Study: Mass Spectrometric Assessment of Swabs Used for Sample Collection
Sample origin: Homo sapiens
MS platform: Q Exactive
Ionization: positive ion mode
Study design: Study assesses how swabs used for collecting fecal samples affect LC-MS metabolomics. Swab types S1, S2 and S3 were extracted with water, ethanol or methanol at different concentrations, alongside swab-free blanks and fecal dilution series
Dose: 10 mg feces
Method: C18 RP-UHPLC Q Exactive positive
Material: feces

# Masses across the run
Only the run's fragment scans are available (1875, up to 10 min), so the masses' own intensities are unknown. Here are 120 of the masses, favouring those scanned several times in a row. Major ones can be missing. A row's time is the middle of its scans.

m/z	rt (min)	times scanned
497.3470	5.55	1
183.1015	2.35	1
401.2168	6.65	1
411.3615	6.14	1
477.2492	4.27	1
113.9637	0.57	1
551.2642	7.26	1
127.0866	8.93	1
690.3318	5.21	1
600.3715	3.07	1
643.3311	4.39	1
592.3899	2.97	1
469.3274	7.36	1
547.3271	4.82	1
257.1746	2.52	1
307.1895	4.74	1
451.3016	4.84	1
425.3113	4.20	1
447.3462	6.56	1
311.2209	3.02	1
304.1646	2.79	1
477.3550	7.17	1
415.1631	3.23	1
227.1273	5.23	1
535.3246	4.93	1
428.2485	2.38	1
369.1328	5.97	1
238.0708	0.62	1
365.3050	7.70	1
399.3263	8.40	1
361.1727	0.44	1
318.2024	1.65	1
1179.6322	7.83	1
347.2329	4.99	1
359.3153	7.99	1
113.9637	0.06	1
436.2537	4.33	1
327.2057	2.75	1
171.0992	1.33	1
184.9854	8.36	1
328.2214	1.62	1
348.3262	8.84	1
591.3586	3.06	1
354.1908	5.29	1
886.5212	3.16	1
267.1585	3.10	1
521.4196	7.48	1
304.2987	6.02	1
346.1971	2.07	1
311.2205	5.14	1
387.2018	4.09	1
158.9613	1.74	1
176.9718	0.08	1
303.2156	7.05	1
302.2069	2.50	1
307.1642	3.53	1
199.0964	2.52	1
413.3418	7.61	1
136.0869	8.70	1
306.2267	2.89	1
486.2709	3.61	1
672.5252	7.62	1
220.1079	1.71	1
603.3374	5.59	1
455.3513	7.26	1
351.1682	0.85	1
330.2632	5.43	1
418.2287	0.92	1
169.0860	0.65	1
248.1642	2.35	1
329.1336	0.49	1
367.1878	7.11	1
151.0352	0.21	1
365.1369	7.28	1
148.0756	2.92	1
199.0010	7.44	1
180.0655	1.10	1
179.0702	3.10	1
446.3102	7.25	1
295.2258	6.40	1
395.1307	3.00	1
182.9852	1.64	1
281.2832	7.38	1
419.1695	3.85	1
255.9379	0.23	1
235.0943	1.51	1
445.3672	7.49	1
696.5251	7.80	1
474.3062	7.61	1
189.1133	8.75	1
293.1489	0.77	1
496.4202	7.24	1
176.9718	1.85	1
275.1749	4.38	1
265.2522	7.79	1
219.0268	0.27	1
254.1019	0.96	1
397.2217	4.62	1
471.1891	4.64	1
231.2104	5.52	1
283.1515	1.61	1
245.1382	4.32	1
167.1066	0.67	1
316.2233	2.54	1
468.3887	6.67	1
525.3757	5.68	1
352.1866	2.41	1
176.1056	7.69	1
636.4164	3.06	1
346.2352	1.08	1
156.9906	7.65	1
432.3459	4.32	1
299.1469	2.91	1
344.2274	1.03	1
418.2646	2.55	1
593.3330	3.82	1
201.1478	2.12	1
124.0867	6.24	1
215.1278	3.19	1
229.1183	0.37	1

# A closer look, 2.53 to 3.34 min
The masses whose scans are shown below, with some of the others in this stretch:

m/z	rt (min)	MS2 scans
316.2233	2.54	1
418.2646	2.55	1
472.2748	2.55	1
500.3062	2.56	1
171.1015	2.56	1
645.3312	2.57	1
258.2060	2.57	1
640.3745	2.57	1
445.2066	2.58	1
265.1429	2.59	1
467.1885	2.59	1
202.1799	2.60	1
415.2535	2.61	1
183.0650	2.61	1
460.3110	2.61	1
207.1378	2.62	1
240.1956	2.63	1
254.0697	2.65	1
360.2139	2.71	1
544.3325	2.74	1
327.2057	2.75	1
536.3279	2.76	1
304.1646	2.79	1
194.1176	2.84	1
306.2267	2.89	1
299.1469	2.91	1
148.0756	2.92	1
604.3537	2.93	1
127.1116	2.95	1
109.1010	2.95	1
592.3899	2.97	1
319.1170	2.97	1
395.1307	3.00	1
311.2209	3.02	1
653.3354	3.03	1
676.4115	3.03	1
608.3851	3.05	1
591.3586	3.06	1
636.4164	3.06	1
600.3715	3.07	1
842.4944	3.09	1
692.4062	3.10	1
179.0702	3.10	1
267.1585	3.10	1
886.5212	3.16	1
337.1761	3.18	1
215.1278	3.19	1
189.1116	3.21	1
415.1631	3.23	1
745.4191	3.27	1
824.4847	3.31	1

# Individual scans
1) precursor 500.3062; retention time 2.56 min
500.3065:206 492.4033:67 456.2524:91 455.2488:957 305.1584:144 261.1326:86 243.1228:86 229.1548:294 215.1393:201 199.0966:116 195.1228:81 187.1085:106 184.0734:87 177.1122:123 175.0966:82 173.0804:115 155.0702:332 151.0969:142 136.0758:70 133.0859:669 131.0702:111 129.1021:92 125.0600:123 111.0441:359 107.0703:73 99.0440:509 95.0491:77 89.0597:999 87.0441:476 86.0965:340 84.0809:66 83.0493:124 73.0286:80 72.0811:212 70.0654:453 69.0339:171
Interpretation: Ion formula probably C22H46NO11+.
Peak assignments: 69.0339 = C4H5O+; 73.0286 = C3H5O2+; 83.0493 = C5H7O+; 87.0441 = C4H7O2+; 89.0597 = C4H9O2+; 95.0491 = C6H7O+; 99.0440 = C5H7O2+; 107.0703 = C4H11O3+; 111.0441 = C6H7O2+; 125.0600 = C7H9O2+; 131.0702 = C6H11O3+; 133.0859 = C6H13O3+; 151.0969 = C6H15O4+; 155.0702 = C8H11O3+; 173.0804 = C8H13O4+; 175.0966 = C8H15O4+; 177.1122 = C8H17O4+; 195.1228 = C8H19O5+; 199.0966 = C10H15O4+; 243.1228 = C12H19O5+; 261.1326 = C12H21O6+; 455.2488 = C20H39O11+ (loss of C2H7N); 500.3065 = precursor

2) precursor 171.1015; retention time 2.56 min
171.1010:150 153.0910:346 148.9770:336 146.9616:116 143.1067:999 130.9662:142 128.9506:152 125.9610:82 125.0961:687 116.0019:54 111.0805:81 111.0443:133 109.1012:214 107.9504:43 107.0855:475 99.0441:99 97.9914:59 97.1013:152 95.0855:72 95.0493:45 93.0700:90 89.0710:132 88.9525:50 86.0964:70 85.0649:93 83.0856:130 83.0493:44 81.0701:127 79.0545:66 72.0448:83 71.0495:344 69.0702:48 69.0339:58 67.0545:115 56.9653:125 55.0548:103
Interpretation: Ion formula C9H15O3+; adduct and structure open.
Peak assignments: 55.0548 = C4H7+; 67.0545 = C5H7+; 69.0339 = C4H5O+; 69.0702 = C5H9+; 71.0495 = C4H7O+; 79.0545 = C6H7+ (loss of C3H8O3); 81.0701 = C6H9+ (loss of C3H6O3); 83.0493 = C5H7O+ (loss of C4H8O2); 83.0856 = C6H11+ (loss of C3H4O3); 85.0649 = C5H9O+ (loss of C4H6O2); 93.0700 = C7H9+ (loss of C2H6O3); 95.0493 = C6H7O+ (loss of C3H8O2); 95.0855 = C7H11+ (loss of C2H4O3); 97.1013 = C7H13+ (loss of C2H2O3); 99.0441 = C5H7O2+ (loss of C4H8O); 107.0855 = C8H11+ (loss of CH2O2 + H2O); 109.1012 = C8H13+ (loss of CH2O3); 111.0443 = C6H7O2+ (loss of C3H8O); 111.0805 = C7H11O+ (loss of C2H4O2); 125.0961 = C8H13O+ (loss of CH2O2); 143.1067 = C8H15O2+ (loss of CO); 153.0910 = C9H13O2+ (loss of H2O); 171.1010 = precursor

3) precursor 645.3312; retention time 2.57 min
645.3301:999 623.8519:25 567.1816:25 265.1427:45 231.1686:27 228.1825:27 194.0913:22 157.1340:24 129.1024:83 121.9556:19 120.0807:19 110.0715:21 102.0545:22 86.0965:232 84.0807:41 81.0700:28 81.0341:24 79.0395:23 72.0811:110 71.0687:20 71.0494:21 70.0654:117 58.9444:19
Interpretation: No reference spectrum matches. No confident formula. By mass alone: 157.1340 C8H17N2O+, 129.1024 C6H13N2O+, 120.0807 C8H10N+, 102.0545 C4H8NO2+, 86.0965 C5H12N+, 84.0807 C5H10N+, 81.0700 C6H9+, 81.0341 C5H5O+, 79.0395 C2H7O3+, 72.0811 C4H10N+, 71.0494 C4H7O+, 70.0654 C4H8N+.

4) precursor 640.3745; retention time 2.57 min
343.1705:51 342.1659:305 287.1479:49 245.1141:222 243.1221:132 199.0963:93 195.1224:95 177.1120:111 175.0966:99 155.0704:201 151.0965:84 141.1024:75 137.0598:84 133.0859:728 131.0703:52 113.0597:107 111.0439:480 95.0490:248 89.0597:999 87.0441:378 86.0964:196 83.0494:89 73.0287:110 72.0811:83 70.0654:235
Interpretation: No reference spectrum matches. No confident formula. By mass alone: 155.0704 C8H11O3+, 141.1024 C7H13N2O+, 131.0703 C6H11O3+, 89.0597 C4H9O2+, 87.0441 C4H7O2+, 86.0964 C5H12N+, 83.0494 C5H7O+, 73.0287 C3H5O2+, 72.0811 C4H10N+, 70.0654 C4H8N+.

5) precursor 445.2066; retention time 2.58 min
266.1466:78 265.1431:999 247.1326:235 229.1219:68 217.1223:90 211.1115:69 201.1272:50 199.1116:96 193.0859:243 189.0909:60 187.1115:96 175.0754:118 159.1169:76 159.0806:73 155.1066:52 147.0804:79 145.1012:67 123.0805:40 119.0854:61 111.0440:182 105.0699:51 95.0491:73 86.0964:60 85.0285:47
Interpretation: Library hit: CC(C=CC1(O)C2(C)COC1(C)CC(OC1OC(CO)C(O)C(O)C1O)C2)=CC(=O)O; C21H32O10; [M+H]+. Stereochemistry is not determined.
Peak assignments: 85.0285 = C4H5O2+; 95.0491 = C6H7O+; 105.0699 = C8H9+; 111.0440 = C6H7O2+; 119.0854 = C9H11+; 123.0805 = C8H11O+; 145.1012 = C11H13+; 147.0804 = C10H11O+; 159.0806 = C11H11O+; 159.1169 = C12H15+; 175.0754 = C11H11O2+; 187.1115 = C13H15O+; 189.0909 = C12H13O2+; 193.0859 = C11H13O3+; 199.1116 = C14H15O+; 201.1272 = C14H17O+; 211.1115 = C15H15O+; 217.1223 = C14H17O2+; 229.1219 = C15H17O2+; 247.1326 = C15H19O3+; 265.1431 = C15H21O4+

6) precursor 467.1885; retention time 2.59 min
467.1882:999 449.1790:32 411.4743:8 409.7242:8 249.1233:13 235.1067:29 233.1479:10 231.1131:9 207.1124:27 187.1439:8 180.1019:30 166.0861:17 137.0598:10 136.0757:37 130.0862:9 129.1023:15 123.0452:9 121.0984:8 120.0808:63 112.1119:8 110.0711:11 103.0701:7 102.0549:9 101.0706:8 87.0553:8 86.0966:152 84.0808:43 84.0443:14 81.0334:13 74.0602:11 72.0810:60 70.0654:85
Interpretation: Elutes with scan 5, and together they fit one molecule, C21H32O10, as [M+H]+ there and [M+Na]+ here. From this scan alone: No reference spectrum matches. Ranked ion formulas (unconfirmed): C19H27N6O8+, score 0.38; C18H31N2O12+, score 0.16. Losses from the precursor: H2O to 449.1790. By mass alone: 120.0808 C8H10N+, 110.0711 C5H8N3+, 102.0549 C4H8NO2+, 101.0706 C4H9N2O+, 87.0553 C3H7N2O+, 86.0966 C5H12N+, 84.0808 C5H10N+, 84.0443 C4H6NO+, 74.0602 C3H8NO+, 72.0810 C4H10N+, 70.0654 C4H8N+.

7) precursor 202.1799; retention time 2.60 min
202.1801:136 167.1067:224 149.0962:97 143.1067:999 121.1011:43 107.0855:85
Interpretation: [M]+ of C11H24NO2, probably Hexanoylcholine, CCCCCC(=O)OCC[N+](C)(C)C. Class: Organonitrogen compounds.
Peak assignments: 107.0855 = C8H11+; 121.1011 = C9H13+; 143.1067 = C8H15O2+ (*CCOC(=O)CCCCC); 202.1801 = precursor
Structure candidates for C11H24NO2 [M]+, most likely first: Hexanoylcholine, CCCCCC(=O)OCC[N+](C)(C)C (0.72); other (0.28)

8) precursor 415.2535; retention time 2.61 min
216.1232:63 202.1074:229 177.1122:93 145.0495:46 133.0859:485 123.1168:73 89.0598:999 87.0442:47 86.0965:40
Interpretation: [M+H]+ of C18H38O10; a weak lead is Nonaethylene glycol, OCCOCCOCCOCCOCCOCCOCCOCCOCCO or something close to it.
Peak assignments: 87.0442 = C4H7O2+; 89.0598 = C4H9O2+; 123.1168 = C9H15+; 133.0859 = C6H13O3+; 145.0495 = C6H9O4+; 177.1122 = C8H17O4+
Structure candidates for C18H38O10 [M+H]+, most likely first: Nonaethylene glycol, OCCOCCOCCOCCOCCOCCOCCOCCOCCO (0.37); other (0.63)

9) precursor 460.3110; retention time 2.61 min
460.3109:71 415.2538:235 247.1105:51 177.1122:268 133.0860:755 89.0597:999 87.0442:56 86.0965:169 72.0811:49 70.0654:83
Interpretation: [M+NH4]+ of C20H42O10; best candidate, uncertain: PEG-10EO, CCOCCOCCOCCOCCOCCOCCOCCOCCOCCO. Class: Organooxygen compounds.
Peak assignments: 87.0442 = C4H7O2+; 89.0597 = C4H9O2+; 133.0860 = C6H13O3+; 177.1122 = C8H17O4+; 415.2538 = C18H39O10+ (loss of C2H7N); 460.3109 = precursor
Structure candidates for C20H42O10 [M+NH4]+, most likely first: PEG-10EO, CCOCCOCCOCCOCCOCCOCCOCCOCCOCCO (0.53); other (0.47)

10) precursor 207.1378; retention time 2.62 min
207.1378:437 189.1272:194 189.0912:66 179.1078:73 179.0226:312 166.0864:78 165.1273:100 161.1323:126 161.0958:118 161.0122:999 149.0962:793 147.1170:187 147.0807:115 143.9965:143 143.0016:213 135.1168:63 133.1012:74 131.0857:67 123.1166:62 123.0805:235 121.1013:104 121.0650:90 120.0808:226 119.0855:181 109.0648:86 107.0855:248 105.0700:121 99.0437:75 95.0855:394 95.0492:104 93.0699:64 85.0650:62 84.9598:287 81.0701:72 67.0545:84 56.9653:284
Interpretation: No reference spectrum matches. No confident formula. Losses from the precursor: H2O to 189.1272, CH2O2 to 161.1323, C2H6O to 161.0958, C2H4O2 to 147.1170. By mass alone: 161.1323 C12H17+, 149.0962 C10H13O+, 147.1170 C11H15+, 135.1168 C10H15+, 133.1012 C10H13+, 131.0857 C10H11+, 123.1166 C9H15+, 123.0805 C8H11O+, 121.1013 C9H13+, 121.0650 C8H9O+, 119.0855 C9H11+, 107.0855 C8H11+, 105.0700 C8H9+, 95.0855 C7H11+, 93.0699 C7H9+, 85.0650 C5H9O+, 81.0701 C6H9+, 67.0545 C5H7+.

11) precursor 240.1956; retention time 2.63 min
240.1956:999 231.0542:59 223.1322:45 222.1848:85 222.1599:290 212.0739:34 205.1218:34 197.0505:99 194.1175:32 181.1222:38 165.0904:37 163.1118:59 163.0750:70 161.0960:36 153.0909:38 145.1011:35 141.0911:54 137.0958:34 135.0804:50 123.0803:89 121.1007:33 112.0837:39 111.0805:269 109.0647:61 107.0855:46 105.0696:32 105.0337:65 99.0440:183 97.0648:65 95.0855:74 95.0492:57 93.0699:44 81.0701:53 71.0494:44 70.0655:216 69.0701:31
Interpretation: Ion formula probably C14H26NO2+.
Peak assignments: 69.0701 = C5H9+; 70.0655 = C4H8N+; 71.0494 = C4H7O+; 81.0701 = C6H9+; 93.0699 = C7H9+; 95.0492 = C6H7O+; 95.0855 = C7H11+; 97.0648 = C6H9O+; 99.0440 = C5H7O2+; 105.0337 = C7H5O+; 105.0696 = C8H9+; 107.0855 = C8H11+; 109.0647 = C7H9O+; 111.0805 = C7H11O+; 121.1007 = C9H13+; 123.0803 = C8H11O+; 137.0958 = C9H13O+; 141.0911 = C8H13O2+ (loss of C6H13N); 145.1011 = C11H13+; 153.0909 = C9H13O2+ (loss of C5H13N); 163.1118 = C11H15O+; 181.1222 = C11H17O2+ (loss of C3H9N); 222.1848 = C14H24NO+ (loss of H2O); 240.1956 = precursor

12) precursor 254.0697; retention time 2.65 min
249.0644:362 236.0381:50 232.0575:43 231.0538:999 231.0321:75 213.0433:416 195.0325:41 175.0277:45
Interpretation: Reads as metal adduct ion.

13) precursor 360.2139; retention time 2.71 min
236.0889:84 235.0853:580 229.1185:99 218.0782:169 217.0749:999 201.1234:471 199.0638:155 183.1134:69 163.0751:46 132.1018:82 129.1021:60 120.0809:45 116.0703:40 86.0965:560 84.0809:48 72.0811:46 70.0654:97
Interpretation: Ion formula probably C16H30N3O6+. The call may need more than this one scan. Some main peaks are unassigned, so the spectrum may be mixed.

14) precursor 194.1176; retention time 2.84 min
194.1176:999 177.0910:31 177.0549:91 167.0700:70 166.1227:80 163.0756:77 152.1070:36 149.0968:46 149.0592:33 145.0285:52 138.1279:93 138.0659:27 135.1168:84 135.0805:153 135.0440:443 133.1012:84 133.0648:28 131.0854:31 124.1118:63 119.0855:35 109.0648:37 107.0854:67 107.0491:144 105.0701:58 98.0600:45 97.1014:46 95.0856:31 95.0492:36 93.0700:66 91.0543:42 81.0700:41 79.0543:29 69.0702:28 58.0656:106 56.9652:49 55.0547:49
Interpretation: Ion formula C11H16NO2+; adduct and structure open.
Peak assignments: 55.0547 = C4H7+; 58.0656 = C3H8N+; 69.0702 = C5H9+; 79.0543 = C6H7+; 81.0700 = C6H9+; 91.0543 = C7H7+; 93.0700 = C7H9+; 95.0492 = C6H7O+ (loss of C5H9NO); 95.0856 = C7H11+ (loss of C4H5NO2); 97.1014 = C7H13+ (loss of C4H3NO2); 98.0600 = C5H8NO+ (loss of C6H8O); 105.0701 = C8H9+ (loss of C3H7NO2); 107.0491 = C7H7O+ (loss of C4H9NO); 107.0854 = C8H11+ (loss of C3H5NO2); 109.0648 = C7H9O+ (loss of C4H7NO); 119.0855 = C9H11+ (loss of C2H5NO2); 124.1118 = C8H14N+ (loss of C3H2O2); 131.0854 = C10H11+ (loss of CH5NO2); 133.0648 = C9H9O+ (loss of C2H7NO); 133.1012 = C10H13+ (loss of CH3NO2); 135.0440 = C8H7O2+ (loss of C3H9N); 135.0805 = C9H11O+ (loss of C2H5NO); 135.1168 = C10H15+ (loss of CHNO2); 138.1279 = C9H16N+ (loss of C2O2); 149.0592 = C9H9O2+ (loss of C2H7N); 149.0968 = C10H13O+ (loss of CH3NO); 152.1070 = C9H14NO+ (loss of C2H2O); 163.0756 = C10H11O2+ (loss of CH5N); 166.1227 = C10H16NO+ (loss of CO); 177.0910 = C11H13O2+ (loss of NH3); 194.1176 = precursor
Structure candidates for C11H15NO2 [M+H]+, most likely first: 3,4-Methylenedioxy-N-methylamphetamine (MDMA), CNC(C)Cc1ccc2c(c1)OCO2 (0.14); other (0.86)

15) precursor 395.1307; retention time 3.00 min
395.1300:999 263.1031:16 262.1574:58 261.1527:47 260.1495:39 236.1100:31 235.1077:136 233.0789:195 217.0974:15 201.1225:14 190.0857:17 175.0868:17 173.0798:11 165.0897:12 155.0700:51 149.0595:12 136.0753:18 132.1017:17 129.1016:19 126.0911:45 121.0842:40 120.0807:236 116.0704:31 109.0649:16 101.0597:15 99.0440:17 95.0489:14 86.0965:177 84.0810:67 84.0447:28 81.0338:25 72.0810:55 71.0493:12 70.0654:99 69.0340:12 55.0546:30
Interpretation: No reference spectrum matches. No confident formula. Losses from the precursor: C6H10O5 to 233.0789. By mass alone: 120.0807 C8H10N+, 116.0704 C5H10NO2+, 109.0649 C7H9O+, 86.0965 C5H12N+, 84.0810 C5H10N+, 84.0447 C4H6NO+, 81.0338 C5H5O+, 72.0810 C4H10N+, 71.0493 C4H7O+, 70.0654 C4H8N+, 55.0546 C4H7+.

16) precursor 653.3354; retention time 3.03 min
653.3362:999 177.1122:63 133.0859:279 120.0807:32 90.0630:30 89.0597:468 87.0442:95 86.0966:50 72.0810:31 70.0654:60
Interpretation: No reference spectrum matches. No confident formula. By mass alone: 120.0807 C8H10N+, 89.0597 C4H9O2+, 87.0442 C4H7O2+, 86.0966 C5H12N+, 72.0810 C4H10N+, 70.0654 C4H8N+.

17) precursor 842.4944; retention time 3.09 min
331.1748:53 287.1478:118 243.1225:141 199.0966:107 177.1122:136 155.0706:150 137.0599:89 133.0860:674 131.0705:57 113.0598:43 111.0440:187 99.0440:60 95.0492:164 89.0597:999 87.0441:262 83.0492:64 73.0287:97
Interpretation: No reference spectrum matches. No confident formula. By mass alone: 155.0706 C8H11O3+, 131.0705 C6H11O3+, 89.0597 C4H9O2+, 87.0441 C4H7O2+, 83.0492 C5H7O+, 73.0287 C3H5O2+.

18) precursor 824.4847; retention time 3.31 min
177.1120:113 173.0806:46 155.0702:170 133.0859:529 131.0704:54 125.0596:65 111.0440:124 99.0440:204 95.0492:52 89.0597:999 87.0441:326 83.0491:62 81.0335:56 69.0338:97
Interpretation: Ion formula probably C36H74NO19+.
Peak assignments: 69.0338 = C4H5O+; 81.0335 = C5H5O+; 83.0491 = C5H7O+; 87.0441 = C4H7O2+; 89.0597 = C4H9O2+; 95.0492 = C6H7O+; 99.0440 = C5H7O2+; 111.0440 = C6H7O2+; 125.0596 = C7H9O2+; 131.0704 = C6H11O3+; 133.0859 = C6H13O3+; 155.0702 = C8H11O3+; 173.0806 = C8H13O4+; 177.1120 = C8H17O4+
Structure candidates for C36H70O19 [M+NH4]+, most likely first: OCCOCCOCCOCCOCCOCCOCCOCCOC1COC2C(OCCOCCOCCOCCOCCOCCOCCO)COC12 (in silico) (0.09); OCCOCCOCCOCCOCCOCCOCCOCCOCCOC1COC2C(OCCOCCOCCOCCOCCOCCO)COC12 (in silico) (0.03); other (0.88)

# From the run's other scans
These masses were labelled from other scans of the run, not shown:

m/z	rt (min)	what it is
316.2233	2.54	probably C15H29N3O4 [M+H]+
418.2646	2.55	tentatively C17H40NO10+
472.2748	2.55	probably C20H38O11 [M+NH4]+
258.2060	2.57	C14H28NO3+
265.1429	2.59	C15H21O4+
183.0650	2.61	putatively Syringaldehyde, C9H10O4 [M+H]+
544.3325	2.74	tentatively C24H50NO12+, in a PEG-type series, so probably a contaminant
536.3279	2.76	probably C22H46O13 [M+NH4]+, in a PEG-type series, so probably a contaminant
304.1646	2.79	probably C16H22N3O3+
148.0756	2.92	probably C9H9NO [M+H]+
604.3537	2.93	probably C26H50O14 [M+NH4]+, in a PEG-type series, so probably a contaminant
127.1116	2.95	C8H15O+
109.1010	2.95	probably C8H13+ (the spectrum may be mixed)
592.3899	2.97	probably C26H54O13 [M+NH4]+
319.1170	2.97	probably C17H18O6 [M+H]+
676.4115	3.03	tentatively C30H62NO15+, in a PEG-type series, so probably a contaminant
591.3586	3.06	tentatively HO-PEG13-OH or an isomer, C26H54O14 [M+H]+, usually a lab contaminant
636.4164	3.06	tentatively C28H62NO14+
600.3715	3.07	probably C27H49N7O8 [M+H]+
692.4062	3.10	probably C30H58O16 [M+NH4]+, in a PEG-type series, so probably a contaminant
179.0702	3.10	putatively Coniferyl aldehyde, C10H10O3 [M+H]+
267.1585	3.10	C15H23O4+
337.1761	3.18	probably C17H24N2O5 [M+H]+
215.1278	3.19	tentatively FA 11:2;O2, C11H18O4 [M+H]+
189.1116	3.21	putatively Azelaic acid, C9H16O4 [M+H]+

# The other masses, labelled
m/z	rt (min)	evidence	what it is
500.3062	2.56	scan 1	tentatively C22H46NO11+, in a PEG-type series, so probably a contaminant
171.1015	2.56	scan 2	C9H15O3+
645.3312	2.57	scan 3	unassigned
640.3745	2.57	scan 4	unassigned
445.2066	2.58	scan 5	putatively CC(C=CC1(O)C2(C)COC1(C)CC(OC1OC(CO)C(O)C(O)C1O)C2)=CC(=O)O or an isomer, C21H32O10 [M+H]+
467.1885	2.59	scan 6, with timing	probably [M+Na]+ of the molecule that gives 445.2066 (C21H32O10)
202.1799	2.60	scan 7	likely Hexanoylcholine, C11H24NO2 [M]+
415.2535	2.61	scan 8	tentatively Nonaethylene glycol or an isomer, C18H38O10 [M+H]+, usually a lab contaminant
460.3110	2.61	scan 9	tentatively PEG-10EO, C20H42O10 [M+NH4]+, usually a lab contaminant
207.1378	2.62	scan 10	unassigned
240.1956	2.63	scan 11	tentatively C14H26NO2+
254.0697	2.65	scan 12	probably a metal adduct ion
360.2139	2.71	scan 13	tentatively C16H30N3O6+ (the spectrum may be mixed)
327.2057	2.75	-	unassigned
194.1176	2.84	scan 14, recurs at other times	C11H16NO2+ (perhaps background, or a peak's tail)
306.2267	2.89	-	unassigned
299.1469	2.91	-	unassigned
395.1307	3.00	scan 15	unassigned
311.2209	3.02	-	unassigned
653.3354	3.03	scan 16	unassigned
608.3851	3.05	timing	probably [M+NH4]+ of the molecule that gives 591.3586 (tentatively HO-PEG13-OH or an isomer), usually a lab contaminant
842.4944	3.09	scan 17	unassigned
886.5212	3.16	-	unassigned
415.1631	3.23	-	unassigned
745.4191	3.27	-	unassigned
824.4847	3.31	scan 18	tentatively C36H74NO19+, in a PEG-type series, so probably a contaminant

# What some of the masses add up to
- At 2.58 min, 2 masses probably come from one molecule, putatively CC(C=CC1(O)C2(C)COC1(C)CC(OC1OC(CO)C(O)C(O)C1O)C2)=CC(=O)O or an isomer (C21H32O10): 445.2066 [M+H]+ and 467.1885 [M+Na]+.
- At 3.06 min, 2 masses probably come from one molecule, tentatively HO-PEG13-OH or an isomer (C26H54O14), usually a lab contaminant: 591.3586 [M+H]+ and 608.3851 [M+NH4]+.